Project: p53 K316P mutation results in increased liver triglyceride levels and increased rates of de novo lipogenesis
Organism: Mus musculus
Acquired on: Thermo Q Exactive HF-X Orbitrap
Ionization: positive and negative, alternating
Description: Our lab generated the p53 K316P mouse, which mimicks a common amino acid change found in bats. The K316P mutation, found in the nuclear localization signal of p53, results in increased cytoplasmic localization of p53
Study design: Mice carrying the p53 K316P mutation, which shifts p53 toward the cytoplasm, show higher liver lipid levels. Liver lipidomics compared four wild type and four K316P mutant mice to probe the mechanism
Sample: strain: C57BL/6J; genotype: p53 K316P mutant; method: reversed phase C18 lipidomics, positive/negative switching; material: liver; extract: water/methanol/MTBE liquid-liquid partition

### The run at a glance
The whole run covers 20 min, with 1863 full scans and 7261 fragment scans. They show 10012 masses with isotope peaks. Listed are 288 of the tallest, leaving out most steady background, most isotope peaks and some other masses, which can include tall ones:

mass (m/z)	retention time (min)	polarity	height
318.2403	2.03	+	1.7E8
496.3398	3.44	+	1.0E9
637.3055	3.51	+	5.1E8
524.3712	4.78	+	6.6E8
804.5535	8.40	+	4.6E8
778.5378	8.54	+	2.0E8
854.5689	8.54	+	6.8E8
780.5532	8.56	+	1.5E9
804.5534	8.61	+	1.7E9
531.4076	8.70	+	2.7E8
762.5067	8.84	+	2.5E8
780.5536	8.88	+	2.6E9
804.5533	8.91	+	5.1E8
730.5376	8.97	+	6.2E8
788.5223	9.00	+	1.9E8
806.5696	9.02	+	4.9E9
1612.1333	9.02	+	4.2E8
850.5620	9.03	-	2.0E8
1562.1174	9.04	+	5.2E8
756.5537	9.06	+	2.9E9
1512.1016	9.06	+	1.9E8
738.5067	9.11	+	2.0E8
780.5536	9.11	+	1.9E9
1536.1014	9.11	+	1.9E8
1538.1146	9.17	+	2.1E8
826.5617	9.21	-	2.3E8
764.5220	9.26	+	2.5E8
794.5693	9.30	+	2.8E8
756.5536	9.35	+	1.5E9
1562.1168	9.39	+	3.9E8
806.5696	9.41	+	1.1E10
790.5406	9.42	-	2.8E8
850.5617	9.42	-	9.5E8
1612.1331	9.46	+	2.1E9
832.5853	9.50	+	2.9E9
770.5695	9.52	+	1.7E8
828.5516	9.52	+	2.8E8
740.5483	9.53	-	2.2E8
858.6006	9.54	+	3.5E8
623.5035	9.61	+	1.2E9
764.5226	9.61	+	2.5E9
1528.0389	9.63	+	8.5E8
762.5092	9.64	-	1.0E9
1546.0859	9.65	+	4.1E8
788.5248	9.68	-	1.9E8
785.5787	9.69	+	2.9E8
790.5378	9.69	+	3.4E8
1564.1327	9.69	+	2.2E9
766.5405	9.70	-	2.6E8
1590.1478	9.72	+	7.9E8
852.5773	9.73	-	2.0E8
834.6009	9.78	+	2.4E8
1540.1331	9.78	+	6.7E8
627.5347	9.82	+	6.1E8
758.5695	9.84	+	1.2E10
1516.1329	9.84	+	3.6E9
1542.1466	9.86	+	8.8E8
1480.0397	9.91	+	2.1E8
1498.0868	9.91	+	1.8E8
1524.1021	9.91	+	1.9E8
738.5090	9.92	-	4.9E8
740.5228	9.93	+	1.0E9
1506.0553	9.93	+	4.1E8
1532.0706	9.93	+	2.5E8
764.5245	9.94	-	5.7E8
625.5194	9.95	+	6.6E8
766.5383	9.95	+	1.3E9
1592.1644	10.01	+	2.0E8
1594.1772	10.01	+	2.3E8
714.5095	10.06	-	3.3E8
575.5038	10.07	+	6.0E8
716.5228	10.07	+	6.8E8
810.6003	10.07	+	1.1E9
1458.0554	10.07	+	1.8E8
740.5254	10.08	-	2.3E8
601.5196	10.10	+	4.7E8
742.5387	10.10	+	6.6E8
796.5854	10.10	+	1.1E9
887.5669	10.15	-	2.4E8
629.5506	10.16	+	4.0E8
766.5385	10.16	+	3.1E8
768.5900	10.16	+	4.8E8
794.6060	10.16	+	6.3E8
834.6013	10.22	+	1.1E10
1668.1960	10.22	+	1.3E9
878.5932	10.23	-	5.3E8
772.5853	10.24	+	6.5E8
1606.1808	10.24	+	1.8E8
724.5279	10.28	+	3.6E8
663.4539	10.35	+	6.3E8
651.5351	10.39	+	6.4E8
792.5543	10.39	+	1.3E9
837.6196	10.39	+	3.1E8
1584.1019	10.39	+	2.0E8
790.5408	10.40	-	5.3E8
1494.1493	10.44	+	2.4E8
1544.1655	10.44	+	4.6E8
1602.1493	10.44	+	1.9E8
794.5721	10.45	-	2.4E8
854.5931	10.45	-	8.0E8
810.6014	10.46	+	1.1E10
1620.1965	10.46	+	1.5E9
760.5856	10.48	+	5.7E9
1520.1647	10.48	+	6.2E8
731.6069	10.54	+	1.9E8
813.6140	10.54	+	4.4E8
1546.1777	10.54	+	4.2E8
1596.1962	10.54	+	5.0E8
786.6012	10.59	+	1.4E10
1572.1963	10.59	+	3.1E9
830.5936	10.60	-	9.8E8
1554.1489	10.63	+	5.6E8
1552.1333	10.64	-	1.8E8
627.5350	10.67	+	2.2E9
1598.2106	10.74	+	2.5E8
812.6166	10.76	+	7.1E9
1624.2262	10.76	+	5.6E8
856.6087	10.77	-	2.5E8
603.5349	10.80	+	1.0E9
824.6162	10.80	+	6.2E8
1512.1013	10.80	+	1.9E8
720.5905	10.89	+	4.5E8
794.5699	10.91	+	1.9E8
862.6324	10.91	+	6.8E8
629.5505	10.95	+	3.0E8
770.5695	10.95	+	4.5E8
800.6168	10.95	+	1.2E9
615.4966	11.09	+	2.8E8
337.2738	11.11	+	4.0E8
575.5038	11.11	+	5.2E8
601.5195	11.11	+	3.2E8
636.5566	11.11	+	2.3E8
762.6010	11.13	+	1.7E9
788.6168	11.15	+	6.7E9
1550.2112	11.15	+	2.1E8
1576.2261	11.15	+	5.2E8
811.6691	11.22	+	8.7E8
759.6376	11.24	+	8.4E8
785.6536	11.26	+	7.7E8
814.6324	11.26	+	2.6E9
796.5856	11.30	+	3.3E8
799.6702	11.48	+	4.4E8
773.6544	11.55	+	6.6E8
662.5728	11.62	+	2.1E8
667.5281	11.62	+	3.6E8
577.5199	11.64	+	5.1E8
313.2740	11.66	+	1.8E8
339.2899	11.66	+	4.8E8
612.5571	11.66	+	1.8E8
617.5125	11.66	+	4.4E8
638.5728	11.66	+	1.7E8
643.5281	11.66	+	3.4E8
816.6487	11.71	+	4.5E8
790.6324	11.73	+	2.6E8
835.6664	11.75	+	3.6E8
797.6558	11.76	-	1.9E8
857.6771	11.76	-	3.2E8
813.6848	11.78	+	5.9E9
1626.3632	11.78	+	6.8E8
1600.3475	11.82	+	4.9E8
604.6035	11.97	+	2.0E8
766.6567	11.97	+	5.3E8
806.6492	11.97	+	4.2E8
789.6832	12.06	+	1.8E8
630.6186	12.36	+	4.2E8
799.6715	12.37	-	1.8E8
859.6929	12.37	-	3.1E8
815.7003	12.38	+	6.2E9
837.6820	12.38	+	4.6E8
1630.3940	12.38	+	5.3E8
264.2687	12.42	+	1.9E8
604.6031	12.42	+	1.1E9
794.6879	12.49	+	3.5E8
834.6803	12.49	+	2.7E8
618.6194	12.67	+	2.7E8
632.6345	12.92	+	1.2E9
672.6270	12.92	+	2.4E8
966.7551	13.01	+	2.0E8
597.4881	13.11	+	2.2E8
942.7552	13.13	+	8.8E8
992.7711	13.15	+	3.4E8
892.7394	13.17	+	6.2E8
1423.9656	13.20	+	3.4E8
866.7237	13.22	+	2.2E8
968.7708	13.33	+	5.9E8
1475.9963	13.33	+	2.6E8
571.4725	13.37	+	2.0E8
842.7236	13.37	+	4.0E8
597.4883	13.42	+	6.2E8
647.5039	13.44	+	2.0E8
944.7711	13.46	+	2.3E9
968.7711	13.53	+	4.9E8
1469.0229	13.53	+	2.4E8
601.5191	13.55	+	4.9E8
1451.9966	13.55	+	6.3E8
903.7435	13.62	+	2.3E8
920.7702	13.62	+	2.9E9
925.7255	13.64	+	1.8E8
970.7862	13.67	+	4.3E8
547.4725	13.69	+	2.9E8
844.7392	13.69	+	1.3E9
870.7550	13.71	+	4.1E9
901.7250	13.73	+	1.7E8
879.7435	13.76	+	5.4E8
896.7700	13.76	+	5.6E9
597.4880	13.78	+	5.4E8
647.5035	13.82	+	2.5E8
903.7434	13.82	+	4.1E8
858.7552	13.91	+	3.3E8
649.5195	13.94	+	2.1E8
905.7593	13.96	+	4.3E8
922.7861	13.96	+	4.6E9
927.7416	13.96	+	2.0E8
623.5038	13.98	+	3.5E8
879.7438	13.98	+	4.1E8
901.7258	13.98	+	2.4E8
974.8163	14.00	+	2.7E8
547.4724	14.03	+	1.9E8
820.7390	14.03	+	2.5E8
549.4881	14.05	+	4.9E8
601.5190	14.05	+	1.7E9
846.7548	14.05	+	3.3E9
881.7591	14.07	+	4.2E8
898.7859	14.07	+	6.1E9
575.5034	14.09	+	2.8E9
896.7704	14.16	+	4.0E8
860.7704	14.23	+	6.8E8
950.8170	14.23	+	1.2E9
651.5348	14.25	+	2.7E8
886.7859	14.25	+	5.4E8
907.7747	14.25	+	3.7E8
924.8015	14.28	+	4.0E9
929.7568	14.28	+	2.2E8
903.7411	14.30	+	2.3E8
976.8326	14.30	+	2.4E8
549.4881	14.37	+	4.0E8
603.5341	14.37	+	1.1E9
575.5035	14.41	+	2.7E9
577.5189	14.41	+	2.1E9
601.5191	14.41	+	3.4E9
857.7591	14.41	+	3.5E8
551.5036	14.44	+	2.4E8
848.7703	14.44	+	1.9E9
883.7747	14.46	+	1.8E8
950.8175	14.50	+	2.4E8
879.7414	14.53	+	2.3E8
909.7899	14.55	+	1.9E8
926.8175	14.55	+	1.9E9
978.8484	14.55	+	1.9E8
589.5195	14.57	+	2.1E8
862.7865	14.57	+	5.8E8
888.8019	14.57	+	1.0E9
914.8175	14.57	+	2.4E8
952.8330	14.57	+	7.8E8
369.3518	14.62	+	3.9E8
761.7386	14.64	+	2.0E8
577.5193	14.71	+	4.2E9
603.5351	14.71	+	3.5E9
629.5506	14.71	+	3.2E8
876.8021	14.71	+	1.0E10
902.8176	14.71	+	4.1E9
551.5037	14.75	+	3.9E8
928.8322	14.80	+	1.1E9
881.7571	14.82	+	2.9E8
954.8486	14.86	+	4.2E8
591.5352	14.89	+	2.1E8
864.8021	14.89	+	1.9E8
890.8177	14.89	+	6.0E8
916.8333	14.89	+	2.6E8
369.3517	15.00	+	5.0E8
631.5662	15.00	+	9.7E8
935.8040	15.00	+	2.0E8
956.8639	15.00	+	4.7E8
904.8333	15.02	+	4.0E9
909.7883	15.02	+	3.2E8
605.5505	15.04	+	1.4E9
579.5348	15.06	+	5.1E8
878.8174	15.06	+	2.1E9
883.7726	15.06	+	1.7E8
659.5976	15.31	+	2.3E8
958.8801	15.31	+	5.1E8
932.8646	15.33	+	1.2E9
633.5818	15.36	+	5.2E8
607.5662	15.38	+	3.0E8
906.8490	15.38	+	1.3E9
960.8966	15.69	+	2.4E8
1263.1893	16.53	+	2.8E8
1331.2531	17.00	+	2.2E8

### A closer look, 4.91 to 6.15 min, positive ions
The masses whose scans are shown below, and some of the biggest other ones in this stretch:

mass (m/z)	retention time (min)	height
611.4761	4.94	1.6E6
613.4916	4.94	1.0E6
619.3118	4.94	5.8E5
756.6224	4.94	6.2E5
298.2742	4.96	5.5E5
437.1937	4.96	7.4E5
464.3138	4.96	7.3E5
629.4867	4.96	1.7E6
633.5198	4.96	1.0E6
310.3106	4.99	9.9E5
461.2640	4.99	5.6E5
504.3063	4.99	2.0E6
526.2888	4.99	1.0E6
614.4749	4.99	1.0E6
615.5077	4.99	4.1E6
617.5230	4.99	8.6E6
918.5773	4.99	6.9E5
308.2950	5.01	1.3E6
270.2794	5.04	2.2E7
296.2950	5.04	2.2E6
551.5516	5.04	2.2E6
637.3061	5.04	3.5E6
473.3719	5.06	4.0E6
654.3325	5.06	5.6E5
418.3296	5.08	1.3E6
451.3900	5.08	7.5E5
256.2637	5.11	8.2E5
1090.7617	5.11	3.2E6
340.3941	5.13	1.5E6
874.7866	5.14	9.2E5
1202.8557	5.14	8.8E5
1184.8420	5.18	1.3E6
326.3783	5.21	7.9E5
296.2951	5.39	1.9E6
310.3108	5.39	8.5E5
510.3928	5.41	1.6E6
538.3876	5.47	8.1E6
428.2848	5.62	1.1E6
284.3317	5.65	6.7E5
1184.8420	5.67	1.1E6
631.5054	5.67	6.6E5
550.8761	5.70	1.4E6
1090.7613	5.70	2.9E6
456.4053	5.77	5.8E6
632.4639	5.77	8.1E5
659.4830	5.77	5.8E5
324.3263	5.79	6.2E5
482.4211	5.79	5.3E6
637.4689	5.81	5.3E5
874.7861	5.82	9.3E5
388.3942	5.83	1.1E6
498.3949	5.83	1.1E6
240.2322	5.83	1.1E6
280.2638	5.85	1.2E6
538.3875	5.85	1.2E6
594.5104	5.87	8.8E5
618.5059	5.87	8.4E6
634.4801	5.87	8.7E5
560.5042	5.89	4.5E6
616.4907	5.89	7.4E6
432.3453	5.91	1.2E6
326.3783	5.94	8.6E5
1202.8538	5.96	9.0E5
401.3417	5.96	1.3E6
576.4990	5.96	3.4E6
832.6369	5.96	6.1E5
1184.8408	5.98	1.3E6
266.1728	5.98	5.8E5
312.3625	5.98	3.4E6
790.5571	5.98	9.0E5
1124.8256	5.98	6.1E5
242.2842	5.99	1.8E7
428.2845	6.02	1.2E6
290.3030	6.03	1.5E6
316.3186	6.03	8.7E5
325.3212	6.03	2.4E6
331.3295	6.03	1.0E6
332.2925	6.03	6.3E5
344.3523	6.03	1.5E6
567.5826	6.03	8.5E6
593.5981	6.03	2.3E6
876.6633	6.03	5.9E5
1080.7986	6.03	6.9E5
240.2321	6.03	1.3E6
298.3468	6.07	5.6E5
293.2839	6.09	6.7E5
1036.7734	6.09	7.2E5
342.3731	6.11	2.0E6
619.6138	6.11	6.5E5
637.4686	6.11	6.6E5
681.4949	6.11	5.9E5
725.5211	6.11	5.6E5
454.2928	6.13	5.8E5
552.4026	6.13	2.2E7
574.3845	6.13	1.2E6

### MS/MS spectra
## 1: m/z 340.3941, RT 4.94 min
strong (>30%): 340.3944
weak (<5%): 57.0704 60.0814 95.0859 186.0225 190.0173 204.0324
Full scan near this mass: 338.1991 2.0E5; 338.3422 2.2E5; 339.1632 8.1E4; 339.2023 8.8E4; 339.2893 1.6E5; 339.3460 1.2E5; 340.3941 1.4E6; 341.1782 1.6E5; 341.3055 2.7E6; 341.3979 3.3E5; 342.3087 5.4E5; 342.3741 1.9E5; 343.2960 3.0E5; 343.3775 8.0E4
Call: Ion formula probably C23H50N+. A better scan would help confirm this.

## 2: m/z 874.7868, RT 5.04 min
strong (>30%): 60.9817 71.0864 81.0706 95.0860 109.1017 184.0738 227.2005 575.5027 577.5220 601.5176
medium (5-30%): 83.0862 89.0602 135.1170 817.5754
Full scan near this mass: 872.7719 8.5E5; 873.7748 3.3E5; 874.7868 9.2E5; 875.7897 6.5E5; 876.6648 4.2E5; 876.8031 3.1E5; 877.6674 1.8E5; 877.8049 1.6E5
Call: [M+NH4]+ of TG 52:3, C55H100O6 (rule-based lipid annotation).
Fragment ions: 71.0864 C5H11+ | 81.0706 C6H9+ | 83.0862 C6H11+ | 95.0860 C7H11+ | 109.1017 C8H13+ | 135.1170 C10H15+ | 227.2005 C14H27O2+ | 577.5220 C37H69O4+

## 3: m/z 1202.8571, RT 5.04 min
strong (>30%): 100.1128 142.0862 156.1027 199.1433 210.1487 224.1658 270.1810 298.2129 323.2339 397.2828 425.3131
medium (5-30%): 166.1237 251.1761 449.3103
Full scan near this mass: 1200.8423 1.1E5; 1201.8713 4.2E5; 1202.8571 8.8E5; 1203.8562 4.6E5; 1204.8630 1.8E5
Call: By mass alone: 166.1237 C10H16NO+, 156.1027 C8H14NO2+, 100.1128 C6H14N+.

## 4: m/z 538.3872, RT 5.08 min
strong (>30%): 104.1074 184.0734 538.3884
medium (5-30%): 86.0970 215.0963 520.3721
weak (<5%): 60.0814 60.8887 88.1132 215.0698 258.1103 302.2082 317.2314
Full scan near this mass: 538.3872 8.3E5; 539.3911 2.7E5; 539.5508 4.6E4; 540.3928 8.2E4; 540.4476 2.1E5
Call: Fragments are those of a lysophosphatidylcholine. Mass fits LPC 19:0, C27H56NO7P, as [M+H]+.
Fragment ions: 86.0970 C5H12N+ | 104.1074 C5H14NO+ | 184.0734 C5H15NO4P+ | 538.3884 C27H57NO7P+ (precursor)

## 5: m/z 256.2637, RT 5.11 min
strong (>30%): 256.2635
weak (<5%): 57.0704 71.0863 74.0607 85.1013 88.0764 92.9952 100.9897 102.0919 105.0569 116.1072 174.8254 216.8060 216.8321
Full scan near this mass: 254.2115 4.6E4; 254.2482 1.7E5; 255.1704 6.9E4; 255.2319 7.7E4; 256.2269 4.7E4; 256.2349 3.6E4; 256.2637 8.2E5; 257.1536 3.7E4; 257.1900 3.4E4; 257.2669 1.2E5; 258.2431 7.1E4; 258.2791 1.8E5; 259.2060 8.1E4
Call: Likely formula C16H33NO ([M+H]+, ion C16H34NO+). (p = 0.97). Class: Fatty Acyls.
Fragment ions: 57.0704 C4H9+ (C12H25NO lost) | 71.0863 C5H11+ (C11H23NO lost) | 74.0607 C3H8NO+ (C13H26 lost) | 85.1013 C6H13+ (C10H21NO lost) | 88.0764 C4H10NO+ (C12H24 lost) | 102.0919 C5H12NO+ (C11H22 lost) | 116.1072 C6H14NO+ (C10H20 lost) | 256.2635 C16H34NO+ (precursor)

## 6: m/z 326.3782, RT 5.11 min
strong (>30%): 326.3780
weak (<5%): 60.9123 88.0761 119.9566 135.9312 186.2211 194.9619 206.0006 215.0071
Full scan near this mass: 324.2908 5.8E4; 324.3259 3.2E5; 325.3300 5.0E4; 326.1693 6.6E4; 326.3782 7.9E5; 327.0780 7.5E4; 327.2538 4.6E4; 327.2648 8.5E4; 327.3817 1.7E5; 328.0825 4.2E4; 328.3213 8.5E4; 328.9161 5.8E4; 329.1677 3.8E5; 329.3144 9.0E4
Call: Ion formula C22H48N+; adduct and structure open. A better scan would help confirm this.

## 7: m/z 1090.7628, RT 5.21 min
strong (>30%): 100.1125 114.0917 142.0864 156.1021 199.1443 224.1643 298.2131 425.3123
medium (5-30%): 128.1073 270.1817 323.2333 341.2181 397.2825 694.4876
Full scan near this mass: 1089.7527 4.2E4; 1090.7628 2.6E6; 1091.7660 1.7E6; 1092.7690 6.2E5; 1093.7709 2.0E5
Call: Likely formula C55H99N11O11 ([M+H]+, ion C55H100N11O11+). (p = 0.78).
Fragment ions: 100.1125 C6H14N+ | 114.0917 C6H12NO+ | 128.1073 C7H14NO+ | 142.0864 C7H12NO2+ | 156.1021 C8H14NO2+ | 199.1443 C10H19N2O2+ | 270.1817 C13H24N3O3+ | 298.2131 C15H28N3O3+ | 323.2333 C18H31N2O3+
Possible structures for C55H99N11O11 [M+H]+ (probability): CCC1NC(=O)CN(C)C(=O)C(C(C)C)N(C)C(=O)C(CC(C)C)N(C)C(=O)C(CC(C)C)N(C)C(=O)C(C)NC(=O)C(C)NC(=O)C(CC(C)C)N(C)C(=O)C(C(C)C)NC(=O)C(CC(C)C)N(C)C(=O)CN(C)C1=O 0.17 | not listed 0.83

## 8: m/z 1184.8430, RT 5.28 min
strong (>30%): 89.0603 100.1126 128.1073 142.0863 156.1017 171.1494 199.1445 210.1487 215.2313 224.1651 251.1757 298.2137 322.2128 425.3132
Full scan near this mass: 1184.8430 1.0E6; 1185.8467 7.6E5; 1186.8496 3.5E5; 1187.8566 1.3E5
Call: Tentatively CC=CCC(C)C=C1C(=O)NC(CC)C(=O)N(C)CC(=O)N(C)C(CC(C)C)C(=O)NC(C(C)C)C(=O)N(C)C(CC(C)C)C(=O)NC(C)C(=O)NC(C)C(=O)N(C)C(CC(C)C)C(=O)N(C)C(CC(C)C)C(=O)N(C)C(C(C)C)C(=O)N1C or a related isomer (C62H109N11O11, [M+H]+). (p = 0.52).
Fragment ions: 100.1126 C6H14N+ | 128.1073 C7H14NO+ | 142.0863 C7H12NO2+ | 156.1017 C8H14NO2+ | 171.1494 C9H19N2O+ | 199.1445 C10H19N2O2+ | 224.1651 C13H22NO2+ | 251.1757 C14H23N2O2+ | 298.2137 C15H28N3O3+ | 322.2128 C17H28N3O3+
Possible structures (probability): CC=CCC(C)C=C1C(=O)NC(CC)C(=O)N(C)CC(=O)N(C)C(CC(C)C)C(=O)NC(C(C)C)C(=O)N(C)C(CC(C)C)C(=O)NC(C)C(=O)NC(C)C(=O)N(C)C(CC(C)C)C(=O)N(C)C(CC(C)C)C(=O)N(C)C(C(C)C)C(=O)N1C as [M+H]+ 0.21 | CC=CCC(C)C1CC(C)C2C(=O)N(C)C1C(=O)NC(CC)C(=O)N(C)CC(=O)N(C)C(CC(C)C)C(=O)NC(C(C)C)C(=O)N(C)C(CC(C)C)C(=O)NC(C)C(=O)NC(C)C(=O)N(C)C(CC(C)C)C(=O)N(C)C(CC(C)C)C(=O)N2C as [M+H]+ 0.05 | Isocyclosporin A, CC=CCC(C)C1OC(=O)C(C(C)C)N(C)C(=O)C(CC(C)C)N(C)C(=O)C(CC(C)C)N(C)C(=O)C(C)NC(=O)C(C)NC(=O)C(CC(C)C)N(C)C(=O)C(C(C)C)NC(=O)C(CC(C)C)N(C)C(=O)CN(C)C(=O)C(CC)NC(=O)C1NC as [M+H-H2O]+ 0.03 | not listed 0.71

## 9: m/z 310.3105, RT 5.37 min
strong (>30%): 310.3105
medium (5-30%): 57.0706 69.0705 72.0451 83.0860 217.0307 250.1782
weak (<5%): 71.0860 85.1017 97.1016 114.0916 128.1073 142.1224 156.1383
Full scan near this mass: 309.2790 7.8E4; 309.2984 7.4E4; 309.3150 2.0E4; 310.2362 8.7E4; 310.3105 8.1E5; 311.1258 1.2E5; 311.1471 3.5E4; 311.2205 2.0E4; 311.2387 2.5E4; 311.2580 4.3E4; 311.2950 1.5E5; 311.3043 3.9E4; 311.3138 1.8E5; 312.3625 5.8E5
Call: Ion formula C20H40NO+; adduct and structure open. (p = 0.99).
Fragment ions: 57.0706 C4H9+ | 69.0705 C5H9+ | 71.0860 C5H11+ | 72.0451 C3H6NO+ | 83.0860 C6H11+ | 85.1017 C6H13+ | 97.1016 C7H13+ | 114.0916 C6H12NO+ (C14H28 lost) | 128.1073 C7H14NO+ (C13H26 lost) | 142.1224 C8H16NO+ (C12H24 lost) | 156.1383 C9H18NO+ (C11H22 lost) | 310.3105 C20H40NO+ (precursor)

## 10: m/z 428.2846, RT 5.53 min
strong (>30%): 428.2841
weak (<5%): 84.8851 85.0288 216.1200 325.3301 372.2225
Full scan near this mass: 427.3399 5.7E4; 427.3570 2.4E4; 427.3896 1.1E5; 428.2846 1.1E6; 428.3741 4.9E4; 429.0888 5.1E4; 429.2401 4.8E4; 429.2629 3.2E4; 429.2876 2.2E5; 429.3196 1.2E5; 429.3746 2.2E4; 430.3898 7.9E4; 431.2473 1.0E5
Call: Precursor loses C4H8 to 372.2225. By mass alone: 85.0288 C4H5O2+.

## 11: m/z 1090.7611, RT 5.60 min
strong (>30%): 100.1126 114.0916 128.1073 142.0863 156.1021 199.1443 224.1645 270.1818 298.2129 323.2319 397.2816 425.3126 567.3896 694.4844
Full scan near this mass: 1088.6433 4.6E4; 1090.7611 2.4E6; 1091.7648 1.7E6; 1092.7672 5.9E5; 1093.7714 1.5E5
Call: Likely formula C55H99N11O11 ([M+H]+, ion C55H100N11O11+). (p = 0.78).
Fragment ions: 100.1126 C6H14N+ | 114.0916 C6H12NO+ | 128.1073 C7H14NO+ | 142.0863 C7H12NO2+ | 156.1021 C8H14NO2+ | 199.1443 C10H19N2O2+ | 224.1645 C13H22NO2+ | 270.1818 C13H24N3O3+ | 298.2129 C15H28N3O3+ | 323.2319 C14H27N8O+
Possible structures for C55H99N11O11 [M+H]+ (probability): CCC1NC(=O)CN(C)C(=O)C(C(C)C)N(C)C(=O)C(CC(C)C)N(C)C(=O)C(CC(C)C)N(C)C(=O)C(C)NC(=O)C(C)NC(=O)C(CC(C)C)N(C)C(=O)C(C(C)C)NC(=O)C(CC(C)C)N(C)C(=O)CN(C)C1=O 0.17 | not listed 0.83

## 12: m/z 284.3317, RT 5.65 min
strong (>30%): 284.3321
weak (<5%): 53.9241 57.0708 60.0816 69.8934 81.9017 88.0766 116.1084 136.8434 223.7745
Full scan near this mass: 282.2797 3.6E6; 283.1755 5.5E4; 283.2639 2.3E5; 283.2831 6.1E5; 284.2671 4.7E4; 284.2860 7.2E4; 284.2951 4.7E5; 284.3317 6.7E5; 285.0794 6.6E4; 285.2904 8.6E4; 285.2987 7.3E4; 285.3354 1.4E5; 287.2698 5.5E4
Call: Tentatively cetrimonium, CCCCCCCCCCCCCCCC[N+](C)(C)C or a related isomer (C19H42N, [M]+).

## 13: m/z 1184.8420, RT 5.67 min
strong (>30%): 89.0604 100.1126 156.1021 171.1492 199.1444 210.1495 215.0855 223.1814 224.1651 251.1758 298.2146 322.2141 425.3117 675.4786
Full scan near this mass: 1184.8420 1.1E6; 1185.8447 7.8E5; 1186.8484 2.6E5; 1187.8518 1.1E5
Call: Tentatively CC=CCC(C)C=C1C(=O)NC(CC)C(=O)N(C)CC(=O)N(C)C(CC(C)C)C(=O)NC(C(C)C)C(=O)N(C)C(CC(C)C)C(=O)NC(C)C(=O)NC(C)C(=O)N(C)C(CC(C)C)C(=O)N(C)C(CC(C)C)C(=O)N(C)C(C(C)C)C(=O)N1C or a related isomer (C62H109N11O11, [M+H]+). (p = 0.52).
Fragment ions: 100.1126 C6H14N+ | 156.1021 C8H14NO2+ | 171.1492 C9H19N2O+ | 199.1444 C10H19N2O2+ | 210.1495 C12H20NO2+ | 223.1814 C13H23N2O+ | 224.1651 C13H22NO2+ | 251.1758 C14H23N2O2+ | 322.2141 C17H28N3O3+
Possible structures (probability): CC=CCC(C)C=C1C(=O)NC(CC)C(=O)N(C)CC(=O)N(C)C(CC(C)C)C(=O)NC(C(C)C)C(=O)N(C)C(CC(C)C)C(=O)NC(C)C(=O)NC(C)C(=O)N(C)C(CC(C)C)C(=O)N(C)C(CC(C)C)C(=O)N(C)C(C(C)C)C(=O)N1C as [M+H]+ 0.21 | CC=CCC(C)C1CC(C)C2C(=O)N(C)C1C(=O)NC(CC)C(=O)N(C)CC(=O)N(C)C(CC(C)C)C(=O)NC(C(C)C)C(=O)N(C)C(CC(C)C)C(=O)NC(C)C(=O)NC(C)C(=O)N(C)C(CC(C)C)C(=O)N(C)C(CC(C)C)C(=O)N2C as [M+H]+ 0.05 | Isocyclosporin A, CC=CCC(C)C1OC(=O)C(C(C)C)N(C)C(=O)C(CC(C)C)N(C)C(=O)C(CC(C)C)N(C)C(=O)C(C)NC(=O)C(C)NC(=O)C(CC(C)C)N(C)C(=O)C(C(C)C)NC(=O)C(CC(C)C)N(C)C(=O)CN(C)C(=O)C(CC)NC(=O)C1NC as [M+H-H2O]+ 0.03 | not listed 0.71

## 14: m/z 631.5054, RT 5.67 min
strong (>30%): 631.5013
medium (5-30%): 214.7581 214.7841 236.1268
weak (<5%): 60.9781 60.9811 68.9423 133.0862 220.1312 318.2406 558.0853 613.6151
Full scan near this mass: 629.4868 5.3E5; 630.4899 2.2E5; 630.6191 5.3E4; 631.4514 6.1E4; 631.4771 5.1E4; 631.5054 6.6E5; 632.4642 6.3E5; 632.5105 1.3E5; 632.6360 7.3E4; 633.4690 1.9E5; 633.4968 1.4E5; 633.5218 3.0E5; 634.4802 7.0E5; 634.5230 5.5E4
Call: Likely inorganic or metal-containing ion. (p = 0.65)

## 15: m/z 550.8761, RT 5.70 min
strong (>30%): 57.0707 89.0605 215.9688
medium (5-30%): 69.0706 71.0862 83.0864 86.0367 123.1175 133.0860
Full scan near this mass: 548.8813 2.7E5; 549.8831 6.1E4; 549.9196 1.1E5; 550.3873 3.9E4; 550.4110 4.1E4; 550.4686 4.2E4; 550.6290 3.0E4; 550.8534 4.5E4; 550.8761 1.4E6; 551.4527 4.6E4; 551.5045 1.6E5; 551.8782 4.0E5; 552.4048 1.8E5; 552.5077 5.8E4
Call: By mass alone: 123.1175 C9H15+, 89.0605 C4H9O2+, 83.0864 C6H11+, 71.0862 C5H11+, 69.0706 C5H9+, 57.0707 C4H9+. Possible markers: 89.0605 (polyethylene glycol unit).

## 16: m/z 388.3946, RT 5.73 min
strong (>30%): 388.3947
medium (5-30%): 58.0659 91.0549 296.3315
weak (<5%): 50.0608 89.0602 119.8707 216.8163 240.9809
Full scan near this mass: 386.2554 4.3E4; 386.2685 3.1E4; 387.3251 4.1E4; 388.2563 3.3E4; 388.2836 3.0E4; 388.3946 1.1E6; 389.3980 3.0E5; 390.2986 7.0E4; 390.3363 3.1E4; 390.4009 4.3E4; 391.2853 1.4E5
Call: N-Benzyldimethylstearyl ammonium, CCCCCCCCCCCCCCCCCC[N+](C)(C)Cc1ccccc1 or a close isomer (C27H50N, [M]+). (p = 0.96).
Fragment ions: 58.0659 C3H8N+ | 91.0549 C7H7+ | 296.3315 C20H42N+ (C7H8 lost) | 388.3947 C27H50N+ (precursor)

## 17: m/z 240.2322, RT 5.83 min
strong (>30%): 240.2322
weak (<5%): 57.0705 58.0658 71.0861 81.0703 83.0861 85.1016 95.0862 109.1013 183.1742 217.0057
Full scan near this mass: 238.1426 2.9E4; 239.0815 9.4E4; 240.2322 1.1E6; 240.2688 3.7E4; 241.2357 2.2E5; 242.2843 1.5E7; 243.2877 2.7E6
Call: Ion formula C15H30NO+; adduct and structure open. (p = 1.00).
Fragment ions: 57.0705 C4H9+ (C11H21NO lost) | 58.0658 C3H8N+ (C12H22O lost) | 71.0861 C5H11+ (C10H19NO lost) | 81.0703 C6H9+ (C9H21NO lost) | 83.0861 C6H11+ (C9H19NO lost) | 85.1016 C6H13+ (C9H17NO lost) | 95.0862 C7H11+ (C8H19NO lost) | 109.1013 C8H13+ (C7H17NO lost) | 183.1742 C12H23O+ (C3H7N lost) | 240.2322 C15H30NO+ (precursor)

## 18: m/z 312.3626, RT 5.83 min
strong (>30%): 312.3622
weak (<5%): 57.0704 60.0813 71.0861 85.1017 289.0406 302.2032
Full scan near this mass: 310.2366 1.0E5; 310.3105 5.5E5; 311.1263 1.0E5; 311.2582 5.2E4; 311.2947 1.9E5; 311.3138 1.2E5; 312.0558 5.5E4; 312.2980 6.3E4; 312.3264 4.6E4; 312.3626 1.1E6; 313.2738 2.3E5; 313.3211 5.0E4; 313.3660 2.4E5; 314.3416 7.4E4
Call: Ion formula probably C21H46N+. (p = 0.75).
Fragment ions: 57.0704 C4H9+ | 60.0813 C3H10N+ | 71.0861 C5H11+ | 85.1017 C6H13+ | 312.3622 C21H46N+ (precursor)

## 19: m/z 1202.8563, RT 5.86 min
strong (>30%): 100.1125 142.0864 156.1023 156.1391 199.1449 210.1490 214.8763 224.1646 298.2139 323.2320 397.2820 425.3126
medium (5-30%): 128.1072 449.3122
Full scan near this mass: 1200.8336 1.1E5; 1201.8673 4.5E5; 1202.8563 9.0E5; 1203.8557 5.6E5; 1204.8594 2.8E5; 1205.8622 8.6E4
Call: Likely formula C62H111N11O12 ([M+H]+, ion C62H112N11O12+). (p = 0.95). Class: Peptidomimetics.
Fragment ions: 100.1125 C6H14N+ | 128.1072 C7H14NO+ | 142.0864 C7H12NO2+ | 156.1023 C8H14NO2+ | 156.1391 C9H18NO+ | 199.1449 C10H19N2O2+ | 210.1490 C12H20NO2+ | 224.1646 C13H22NO2+ | 298.2139 C15H28N3O3+ | 323.2320 C14H27N8O+

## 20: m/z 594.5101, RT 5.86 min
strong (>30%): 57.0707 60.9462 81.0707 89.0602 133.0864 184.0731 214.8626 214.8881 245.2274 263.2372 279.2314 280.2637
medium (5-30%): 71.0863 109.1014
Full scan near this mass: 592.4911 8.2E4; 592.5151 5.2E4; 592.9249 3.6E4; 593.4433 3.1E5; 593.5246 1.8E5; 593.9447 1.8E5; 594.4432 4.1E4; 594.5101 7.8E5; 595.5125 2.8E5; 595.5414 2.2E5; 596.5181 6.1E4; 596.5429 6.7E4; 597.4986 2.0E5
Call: By mass alone: 133.0864 C6H13O3+, 109.1014 C8H13+, 89.0602 C4H9O2+, 81.0707 C6H9+, 71.0863 C5H11+, 57.0707 C4H9+. Possible markers: 133.0864 (polyethylene glycol unit), 89.0602 (polyethylene glycol unit).

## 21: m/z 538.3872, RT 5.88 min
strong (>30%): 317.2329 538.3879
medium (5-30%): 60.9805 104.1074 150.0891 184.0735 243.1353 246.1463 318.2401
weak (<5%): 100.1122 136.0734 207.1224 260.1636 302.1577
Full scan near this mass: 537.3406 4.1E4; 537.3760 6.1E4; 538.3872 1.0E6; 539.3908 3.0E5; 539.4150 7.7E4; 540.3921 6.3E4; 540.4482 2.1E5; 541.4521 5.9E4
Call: Formula candidates: C32H53NNaO4+, score 0.08. By mass alone: 104.1074 C5H14NO+, 100.1122 C6H14N+. Possible markers: 104.1074 (choline).

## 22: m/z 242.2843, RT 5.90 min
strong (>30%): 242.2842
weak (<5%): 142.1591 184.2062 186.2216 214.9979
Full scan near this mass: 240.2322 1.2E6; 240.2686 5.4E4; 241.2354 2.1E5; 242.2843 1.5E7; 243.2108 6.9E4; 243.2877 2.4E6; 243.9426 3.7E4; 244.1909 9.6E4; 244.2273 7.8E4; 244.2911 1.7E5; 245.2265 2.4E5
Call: Ion formula C16H36N+; adduct and structure open. (p = 1.00). Class: Organonitrogen compounds.
Fragment ions: 142.1591 C9H20N+ (C7H16 lost) | 184.2062 C12H26N+ (C4H10 lost) | 186.2216 C12H28N+ (C4H8 lost) | 242.2842 C16H36N+ (precursor)

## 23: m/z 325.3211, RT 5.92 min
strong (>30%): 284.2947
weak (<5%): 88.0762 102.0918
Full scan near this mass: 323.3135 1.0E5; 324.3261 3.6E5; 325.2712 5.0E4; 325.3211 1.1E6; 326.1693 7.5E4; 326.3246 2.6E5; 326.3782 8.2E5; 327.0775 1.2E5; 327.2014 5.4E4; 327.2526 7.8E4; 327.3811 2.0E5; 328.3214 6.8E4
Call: Ion formula probably C20H41N2O+. (p = 0.64).
Fragment ions: 284.2947 C18H38NO+ (C2H3N lost)

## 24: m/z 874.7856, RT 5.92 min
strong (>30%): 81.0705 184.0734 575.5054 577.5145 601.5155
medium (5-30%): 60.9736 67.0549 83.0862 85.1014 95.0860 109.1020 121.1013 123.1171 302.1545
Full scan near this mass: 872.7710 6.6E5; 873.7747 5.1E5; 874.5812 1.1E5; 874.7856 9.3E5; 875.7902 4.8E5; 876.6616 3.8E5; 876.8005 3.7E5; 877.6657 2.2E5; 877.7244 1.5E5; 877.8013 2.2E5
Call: By mass alone: 123.1171 C9H15+, 121.1013 C9H13+, 109.1020 C8H13+, 95.0860 C7H11+, 85.1014 C6H13+, 83.0862 C6H11+, 81.0705 C6H9+, 67.0549 C5H7+.

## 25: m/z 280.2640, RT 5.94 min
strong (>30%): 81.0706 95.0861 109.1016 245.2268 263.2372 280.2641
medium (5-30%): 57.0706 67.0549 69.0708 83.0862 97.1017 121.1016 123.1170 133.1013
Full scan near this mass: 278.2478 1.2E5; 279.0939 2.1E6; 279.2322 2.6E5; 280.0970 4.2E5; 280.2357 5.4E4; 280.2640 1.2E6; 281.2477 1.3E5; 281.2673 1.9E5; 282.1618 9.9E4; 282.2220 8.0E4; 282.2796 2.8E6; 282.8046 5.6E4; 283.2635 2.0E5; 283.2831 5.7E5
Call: Ion formula C18H34NO+; adduct and structure open. (p = 1.00).
Fragment ions: 57.0706 C4H9+ | 67.0549 C5H7+ | 69.0708 C5H9+ | 81.0706 C6H9+ (C12H25NO lost) | 83.0862 C6H11+ (C12H23NO lost) | 95.0861 C7H11+ (C11H23NO lost) | 97.1017 C7H13+ (C11H21NO lost) | 109.1016 C8H13+ (C10H21NO lost) | 121.1016 C9H13+ (C9H21NO lost) | 123.1170 C9H15+ (C9H19NO lost) | 133.1013 C10H13+ | 245.2268 C18H29+ (H2O + NH3 lost) | 263.2372 C18H31O+ (NH3 lost) | 280.2641 C18H34NO+ (precursor)

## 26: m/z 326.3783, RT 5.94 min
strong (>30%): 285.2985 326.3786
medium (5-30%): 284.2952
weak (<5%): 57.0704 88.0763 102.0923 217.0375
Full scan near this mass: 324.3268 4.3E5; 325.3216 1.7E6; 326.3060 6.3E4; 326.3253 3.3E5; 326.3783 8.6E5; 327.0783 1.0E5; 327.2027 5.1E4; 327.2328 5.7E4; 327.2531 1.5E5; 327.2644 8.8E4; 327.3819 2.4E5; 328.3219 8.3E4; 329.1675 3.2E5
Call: Ion formula C22H48N+; adduct and structure open. A better scan would help confirm this. Some main peaks are unassigned, so the spectrum may be mixed.

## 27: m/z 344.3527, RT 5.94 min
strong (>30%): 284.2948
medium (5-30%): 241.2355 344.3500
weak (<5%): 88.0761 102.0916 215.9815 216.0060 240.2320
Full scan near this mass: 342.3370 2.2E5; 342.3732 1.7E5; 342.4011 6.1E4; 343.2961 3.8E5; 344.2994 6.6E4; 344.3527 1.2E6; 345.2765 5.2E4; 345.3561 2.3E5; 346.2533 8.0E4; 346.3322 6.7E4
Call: Ion formula probably C21H46NO2+. (p = 0.59).
Fragment ions: 284.2948 C18H38NO+ (C3H8O lost) | 344.3500 C21H46NO2+ (precursor)

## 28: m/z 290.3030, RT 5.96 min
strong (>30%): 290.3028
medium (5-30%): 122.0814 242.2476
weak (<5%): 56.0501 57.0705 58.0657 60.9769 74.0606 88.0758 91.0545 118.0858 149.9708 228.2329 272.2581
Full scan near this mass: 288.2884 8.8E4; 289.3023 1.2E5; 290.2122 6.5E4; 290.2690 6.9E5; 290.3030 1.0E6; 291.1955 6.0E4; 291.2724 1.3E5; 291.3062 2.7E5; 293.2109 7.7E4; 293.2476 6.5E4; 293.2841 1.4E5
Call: By mass alone: 88.0758 C4H10NO+, 74.0606 C3H8NO+, 58.0657 C3H8N+, 57.0705 C4H9+, 56.0501 C3H6N+.

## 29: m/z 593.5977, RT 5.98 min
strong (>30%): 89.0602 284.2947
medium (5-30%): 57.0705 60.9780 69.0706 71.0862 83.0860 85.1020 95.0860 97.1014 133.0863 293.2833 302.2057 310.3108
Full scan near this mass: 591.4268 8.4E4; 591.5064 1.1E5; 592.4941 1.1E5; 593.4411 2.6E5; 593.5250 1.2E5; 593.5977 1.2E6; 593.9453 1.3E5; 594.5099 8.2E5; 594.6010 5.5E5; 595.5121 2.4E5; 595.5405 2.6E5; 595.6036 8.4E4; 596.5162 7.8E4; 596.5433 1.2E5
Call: Ion formula probably C38H77N2O2+. (p = 0.67).
Fragment ions: 57.0705 C4H9+ | 69.0706 C5H9+ | 71.0862 C5H11+ | 83.0860 C6H11+ | 85.1020 C6H13+ | 95.0860 C7H11+ | 97.1014 C7H13+ | 284.2947 C18H38NO+ | 310.3108 C20H40NO+

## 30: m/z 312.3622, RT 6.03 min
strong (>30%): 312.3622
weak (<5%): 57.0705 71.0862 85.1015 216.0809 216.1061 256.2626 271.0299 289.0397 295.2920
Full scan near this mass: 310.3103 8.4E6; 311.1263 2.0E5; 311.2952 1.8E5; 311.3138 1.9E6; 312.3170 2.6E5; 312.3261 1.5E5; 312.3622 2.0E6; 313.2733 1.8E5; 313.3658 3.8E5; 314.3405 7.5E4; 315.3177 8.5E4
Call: Ion formula probably C21H46N+. A better scan would help confirm this. (p = 0.86).
Fragment ions: 57.0705 C4H9+ | 71.0862 C5H11+ | 85.1015 C6H13+ | 312.3622 C21H46N+ (precursor)

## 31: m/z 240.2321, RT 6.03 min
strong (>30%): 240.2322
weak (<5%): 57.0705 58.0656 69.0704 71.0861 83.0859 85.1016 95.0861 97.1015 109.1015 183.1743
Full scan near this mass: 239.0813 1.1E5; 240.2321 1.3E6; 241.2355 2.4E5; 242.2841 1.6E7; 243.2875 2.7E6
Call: Ion formula C15H30NO+; adduct and structure open. (p = 1.00).
Fragment ions: 57.0705 C4H9+ (C11H21NO lost) | 58.0656 C3H8N+ (C12H22O lost) | 69.0704 C5H9+ (C10H21NO lost) | 71.0861 C5H11+ (C10H19NO lost) | 83.0859 C6H11+ (C9H19NO lost) | 85.1016 C6H13+ (C9H17NO lost) | 95.0861 C7H11+ (C8H19NO lost) | 97.1015 C7H13+ (C8H17NO lost) | 109.1015 C8H13+ (C7H17NO lost) | 183.1743 C12H23O+ (C3H7N lost) | 240.2322 C15H30NO+ (precursor)

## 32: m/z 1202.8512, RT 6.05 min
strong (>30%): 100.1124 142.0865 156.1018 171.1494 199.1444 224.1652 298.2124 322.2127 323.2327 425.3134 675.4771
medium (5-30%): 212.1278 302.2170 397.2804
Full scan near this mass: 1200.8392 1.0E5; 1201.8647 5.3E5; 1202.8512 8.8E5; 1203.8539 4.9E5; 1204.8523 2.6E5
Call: Likely formula C62H111N11O12 ([M+H]+, ion C62H112N11O12+). (p = 0.96). Class: Peptidomimetics.
Fragment ions: 100.1124 C6H14N+ | 142.0865 C7H12NO2+ | 156.1018 C8H14NO2+ | 171.1494 C9H19N2O+ | 199.1444 C10H19N2O2+ | 212.1278 C9H16N4O2+• | 224.1652 C13H22NO2+ | 322.2127 C17H28N3O3+

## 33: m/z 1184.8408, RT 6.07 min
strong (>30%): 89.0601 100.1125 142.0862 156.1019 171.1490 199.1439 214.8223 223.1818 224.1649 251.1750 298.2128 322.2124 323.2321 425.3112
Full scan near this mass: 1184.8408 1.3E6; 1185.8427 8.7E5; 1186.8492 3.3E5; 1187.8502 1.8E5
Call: Tentatively CC=CCC(C)C=C1C(=O)NC(CC)C(=O)N(C)CC(=O)N(C)C(CC(C)C)C(=O)NC(C(C)C)C(=O)N(C)C(CC(C)C)C(=O)NC(C)C(=O)NC(C)C(=O)N(C)C(CC(C)C)C(=O)N(C)C(CC(C)C)C(=O)N(C)C(C(C)C)C(=O)N1C or a related isomer (C62H109N11O11, [M+H]+). (p = 0.52).
Fragment ions: 100.1125 C6H14N+ | 142.0862 C7H12NO2+ | 156.1019 C8H14NO2+ | 171.1490 C9H19N2O+ | 223.1818 C13H23N2O+ | 224.1649 C13H22NO2+ | 251.1750 C12H21N5O+• | 298.2128 C15H28N3O3+ | 323.2321 C14H27N8O+
Possible structures (probability): CC=CCC(C)C=C1C(=O)NC(CC)C(=O)N(C)CC(=O)N(C)C(CC(C)C)C(=O)NC(C(C)C)C(=O)N(C)C(CC(C)C)C(=O)NC(C)C(=O)NC(C)C(=O)N(C)C(CC(C)C)C(=O)N(C)C(CC(C)C)C(=O)N(C)C(C(C)C)C(=O)N1C as [M+H]+ 0.21 | CC=CCC(C)C1CC(C)C2C(=O)N(C)C1C(=O)NC(CC)C(=O)N(C)CC(=O)N(C)C(CC(C)C)C(=O)NC(C(C)C)C(=O)N(C)C(CC(C)C)C(=O)NC(C)C(=O)NC(C)C(=O)N(C)C(CC(C)C)C(=O)N(C)C(CC(C)C)C(=O)N2C as [M+H]+ 0.05 | Isocyclosporin A, CC=CCC(C)C1OC(=O)C(C(C)C)N(C)C(=O)C(CC(C)C)N(C)C(=O)C(CC(C)C)N(C)C(=O)C(C)NC(=O)C(C)NC(=O)C(CC(C)C)N(C)C(=O)C(C(C)C)NC(=O)C(CC(C)C)N(C)C(=O)CN(C)C(=O)C(CC)NC(=O)C1NC as [M+H-H2O]+ 0.03 | not listed 0.71

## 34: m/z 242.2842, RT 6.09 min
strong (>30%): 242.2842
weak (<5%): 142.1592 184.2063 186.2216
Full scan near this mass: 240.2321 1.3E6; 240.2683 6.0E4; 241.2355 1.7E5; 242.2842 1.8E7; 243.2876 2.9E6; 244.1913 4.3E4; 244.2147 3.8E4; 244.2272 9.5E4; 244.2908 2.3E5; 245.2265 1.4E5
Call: [M]+ of C16H36N; probably Tetrabutylammonium, CCCC[N+](CCCC)(CCCC)CCCC or a near isomer. (p = 0.88). Class: Organonitrogen compounds.
Fragment ions: 142.1592 C9H20N+ (C7H16 lost) | 184.2063 C12H26N+ (C4H10 lost) | 186.2216 C12H28N+ (C4H8 lost) | 242.2842 C16H36N+ (precursor)
Possible structures for C16H36N [M]+ (probability): Tetrabutylammonium, CCCC[N+](CCCC)(CCCC)CCCC 0.48 | not listed 0.52

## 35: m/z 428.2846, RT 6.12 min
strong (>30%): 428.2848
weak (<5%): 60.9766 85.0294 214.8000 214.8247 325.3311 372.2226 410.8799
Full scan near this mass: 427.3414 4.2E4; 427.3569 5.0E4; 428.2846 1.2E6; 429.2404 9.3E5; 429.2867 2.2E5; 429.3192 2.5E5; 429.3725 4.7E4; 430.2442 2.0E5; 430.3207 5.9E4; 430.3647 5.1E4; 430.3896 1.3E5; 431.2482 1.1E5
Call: Precursor loses C4H8 to 372.2226. By mass alone: 85.0294 C4H5O2+.

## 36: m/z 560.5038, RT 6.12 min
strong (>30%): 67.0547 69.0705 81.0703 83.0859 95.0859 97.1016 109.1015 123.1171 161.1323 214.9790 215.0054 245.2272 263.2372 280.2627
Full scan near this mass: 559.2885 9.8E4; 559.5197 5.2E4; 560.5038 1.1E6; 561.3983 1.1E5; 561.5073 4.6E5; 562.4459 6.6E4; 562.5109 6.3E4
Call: Ion formula C36H66NO3+; adduct and structure open. (p = 0.94).
Fragment ions: 67.0547 C5H7+ | 69.0705 C5H9+ | 81.0703 C6H9+ | 83.0859 C6H11+ | 95.0859 C7H11+ | 97.1016 C7H13+ | 109.1015 C8H13+ | 123.1171 C9H15+ | 161.1323 C12H17+ | 245.2272 C18H29+ | 263.2372 C18H31O+

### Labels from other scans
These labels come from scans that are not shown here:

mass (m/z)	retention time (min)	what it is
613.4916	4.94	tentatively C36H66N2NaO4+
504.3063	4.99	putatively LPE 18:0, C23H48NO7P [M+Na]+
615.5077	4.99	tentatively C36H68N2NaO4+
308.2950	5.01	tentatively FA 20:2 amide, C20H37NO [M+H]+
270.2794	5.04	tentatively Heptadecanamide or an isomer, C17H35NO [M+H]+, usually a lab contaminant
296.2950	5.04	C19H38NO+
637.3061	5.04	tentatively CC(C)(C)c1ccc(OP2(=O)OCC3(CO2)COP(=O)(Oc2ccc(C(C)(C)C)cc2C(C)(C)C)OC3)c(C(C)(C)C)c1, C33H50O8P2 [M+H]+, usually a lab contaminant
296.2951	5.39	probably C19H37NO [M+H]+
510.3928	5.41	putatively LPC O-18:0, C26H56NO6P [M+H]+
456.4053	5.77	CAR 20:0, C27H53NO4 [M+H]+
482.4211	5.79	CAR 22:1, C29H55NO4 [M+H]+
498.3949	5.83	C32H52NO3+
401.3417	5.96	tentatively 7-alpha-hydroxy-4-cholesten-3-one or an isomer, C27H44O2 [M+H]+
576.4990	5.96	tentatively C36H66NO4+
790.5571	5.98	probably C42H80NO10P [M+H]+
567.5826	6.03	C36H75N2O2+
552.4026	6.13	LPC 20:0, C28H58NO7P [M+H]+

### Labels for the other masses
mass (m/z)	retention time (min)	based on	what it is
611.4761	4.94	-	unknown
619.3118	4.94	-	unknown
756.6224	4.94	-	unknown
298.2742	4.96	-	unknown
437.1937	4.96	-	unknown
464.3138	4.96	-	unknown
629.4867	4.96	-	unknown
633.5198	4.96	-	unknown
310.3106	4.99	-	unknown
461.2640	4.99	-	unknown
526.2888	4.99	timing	probably [M+2Na-H]+ of the molecule that gives 504.3063 (putatively LPE 18:0)
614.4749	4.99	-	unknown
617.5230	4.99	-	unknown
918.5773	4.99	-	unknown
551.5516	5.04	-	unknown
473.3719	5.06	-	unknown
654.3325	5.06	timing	probably [M+NH4]+ of the molecule that gives 637.3061 (C33H50O8P2), usually a lab contaminant
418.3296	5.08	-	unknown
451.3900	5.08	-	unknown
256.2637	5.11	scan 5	probably C16H33NO [M+H]+
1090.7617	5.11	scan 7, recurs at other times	probably C55H99N11O11 [M+H]+ (perhaps background, or a peak's tail)
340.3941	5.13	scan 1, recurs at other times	tentatively C23H50N+ (perhaps background, or a peak's tail)
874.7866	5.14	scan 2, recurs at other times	TG 52:3, C55H100O6 [M+NH4]+ (perhaps background, or a peak's tail)
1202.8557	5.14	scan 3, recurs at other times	unknown (perhaps background, or a peak's tail)
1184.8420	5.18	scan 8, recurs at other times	tentatively CC=CCC(C)C=C1C(=O)NC(CC)C(=O)N(C)CC(=O)N(C)C(CC(C)C)C(=O)NC(C(C)C)C(=O)N(C)C(CC(C)C)C(=O)NC(C)C(=O)NC(C)C(=O)N(C)C(CC(C)C)C(=O)N(C)C(CC(C)C)C(=O)N(C)C(C(C)C)C(=O)N1C or an isomer, C62H109N11O11 [M+H]+ (perhaps background, or a peak's tail)
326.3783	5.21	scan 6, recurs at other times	probably C22H48N+ (perhaps background, or a peak's tail)
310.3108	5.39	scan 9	C20H40NO+
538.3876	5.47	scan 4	LPC 19:0, C27H56NO7P [M+H]+
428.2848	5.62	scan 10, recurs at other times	unknown (perhaps background, or a peak's tail)
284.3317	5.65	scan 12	tentatively cetrimonium or an isomer, C19H42N [M]+, usually a lab contaminant
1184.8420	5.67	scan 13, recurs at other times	tentatively CC=CCC(C)C=C1C(=O)NC(CC)C(=O)N(C)CC(=O)N(C)C(CC(C)C)C(=O)NC(C(C)C)C(=O)N(C)C(CC(C)C)C(=O)NC(C)C(=O)NC(C)C(=O)N(C)C(CC(C)C)C(=O)N(C)C(CC(C)C)C(=O)N(C)C(C(C)C)C(=O)N1C or an isomer, C62H109N11O11 [M+H]+ (perhaps background, or a peak's tail)
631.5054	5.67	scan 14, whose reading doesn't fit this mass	unknown
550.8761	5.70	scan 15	unknown
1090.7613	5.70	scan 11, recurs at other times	probably C55H99N11O11 [M+H]+ (perhaps background, or a peak's tail)
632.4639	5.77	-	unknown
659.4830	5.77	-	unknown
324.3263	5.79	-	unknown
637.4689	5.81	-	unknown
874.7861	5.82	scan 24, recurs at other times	unknown (perhaps background, or a peak's tail)
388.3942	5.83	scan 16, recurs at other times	N-Benzyldimethylstearyl ammonium or an isomer, C27H50N [M]+, usually a lab contaminant (perhaps background, or a peak's tail)
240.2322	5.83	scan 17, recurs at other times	C15H30NO+ (perhaps background, or a peak's tail)
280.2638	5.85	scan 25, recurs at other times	C18H34NO+ (perhaps background, or a peak's tail)
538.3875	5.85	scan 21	unknown
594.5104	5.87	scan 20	unknown
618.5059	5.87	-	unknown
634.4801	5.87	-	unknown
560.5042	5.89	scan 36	C36H66NO3+
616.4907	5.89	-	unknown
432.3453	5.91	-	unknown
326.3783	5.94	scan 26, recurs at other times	probably C22H48N+ (the spectrum may be mixed) (perhaps background, or a peak's tail)
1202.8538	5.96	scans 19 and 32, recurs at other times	probably C62H111N11O12 [M+H]+ (perhaps background, or a peak's tail)
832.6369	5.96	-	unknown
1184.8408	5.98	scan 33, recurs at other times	tentatively CC=CCC(C)C=C1C(=O)NC(CC)C(=O)N(C)CC(=O)N(C)C(CC(C)C)C(=O)NC(C(C)C)C(=O)N(C)C(CC(C)C)C(=O)NC(C)C(=O)NC(C)C(=O)N(C)C(CC(C)C)C(=O)N(C)C(CC(C)C)C(=O)N(C)C(C(C)C)C(=O)N1C or an isomer, C62H109N11O11 [M+H]+ (perhaps background, or a peak's tail)
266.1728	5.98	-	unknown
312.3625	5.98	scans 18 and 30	tentatively C21H46N+
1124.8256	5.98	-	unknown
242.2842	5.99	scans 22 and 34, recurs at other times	likely Tetrabutylammonium or an isomer, C16H36N [M]+, usually a lab contaminant (perhaps background, or a peak's tail)
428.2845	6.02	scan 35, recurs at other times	unknown (perhaps background, or a peak's tail)
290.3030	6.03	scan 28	unknown
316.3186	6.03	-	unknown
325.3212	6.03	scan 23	tentatively C20H41N2O+
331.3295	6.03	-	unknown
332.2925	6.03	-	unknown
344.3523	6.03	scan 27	tentatively C21H46NO2+
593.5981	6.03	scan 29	tentatively C38H77N2O2+
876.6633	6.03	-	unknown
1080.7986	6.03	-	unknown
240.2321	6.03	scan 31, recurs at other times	C15H30NO+ (perhaps background, or a peak's tail)
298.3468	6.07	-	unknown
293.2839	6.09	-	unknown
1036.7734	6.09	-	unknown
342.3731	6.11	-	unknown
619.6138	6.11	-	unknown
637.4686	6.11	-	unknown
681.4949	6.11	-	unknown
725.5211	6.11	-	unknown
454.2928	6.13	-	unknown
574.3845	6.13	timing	probably [M+Na]+ of the molecule that gives 552.4026 (LPC 20:0)

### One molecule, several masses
- At 4.99 min, 2 masses probably come from one molecule, putatively LPE 18:0 (C23H48NO7P): 504.3063 [M+Na]+ and 526.2888 [M+2Na-H]+.
- At 5.04 min, 2 masses probably come from one molecule, tentatively CC(C)(C)c1ccc(OP2(=O)OCC3(CO2)COP(=O)(Oc2ccc(C(C)(C)C)cc2C(C)(C)C)OC3)c(C(C)(C)C)c1 (C33H50O8P2), usually a lab contaminant: 637.3061 [M+H]+ and 654.3325 [M+NH4]+.
- At 6.13 min, 2 masses probably come from one molecule, LPC 20:0 (C28H58NO7P): 552.4026 [M+H]+ and 574.3845 [M+Na]+.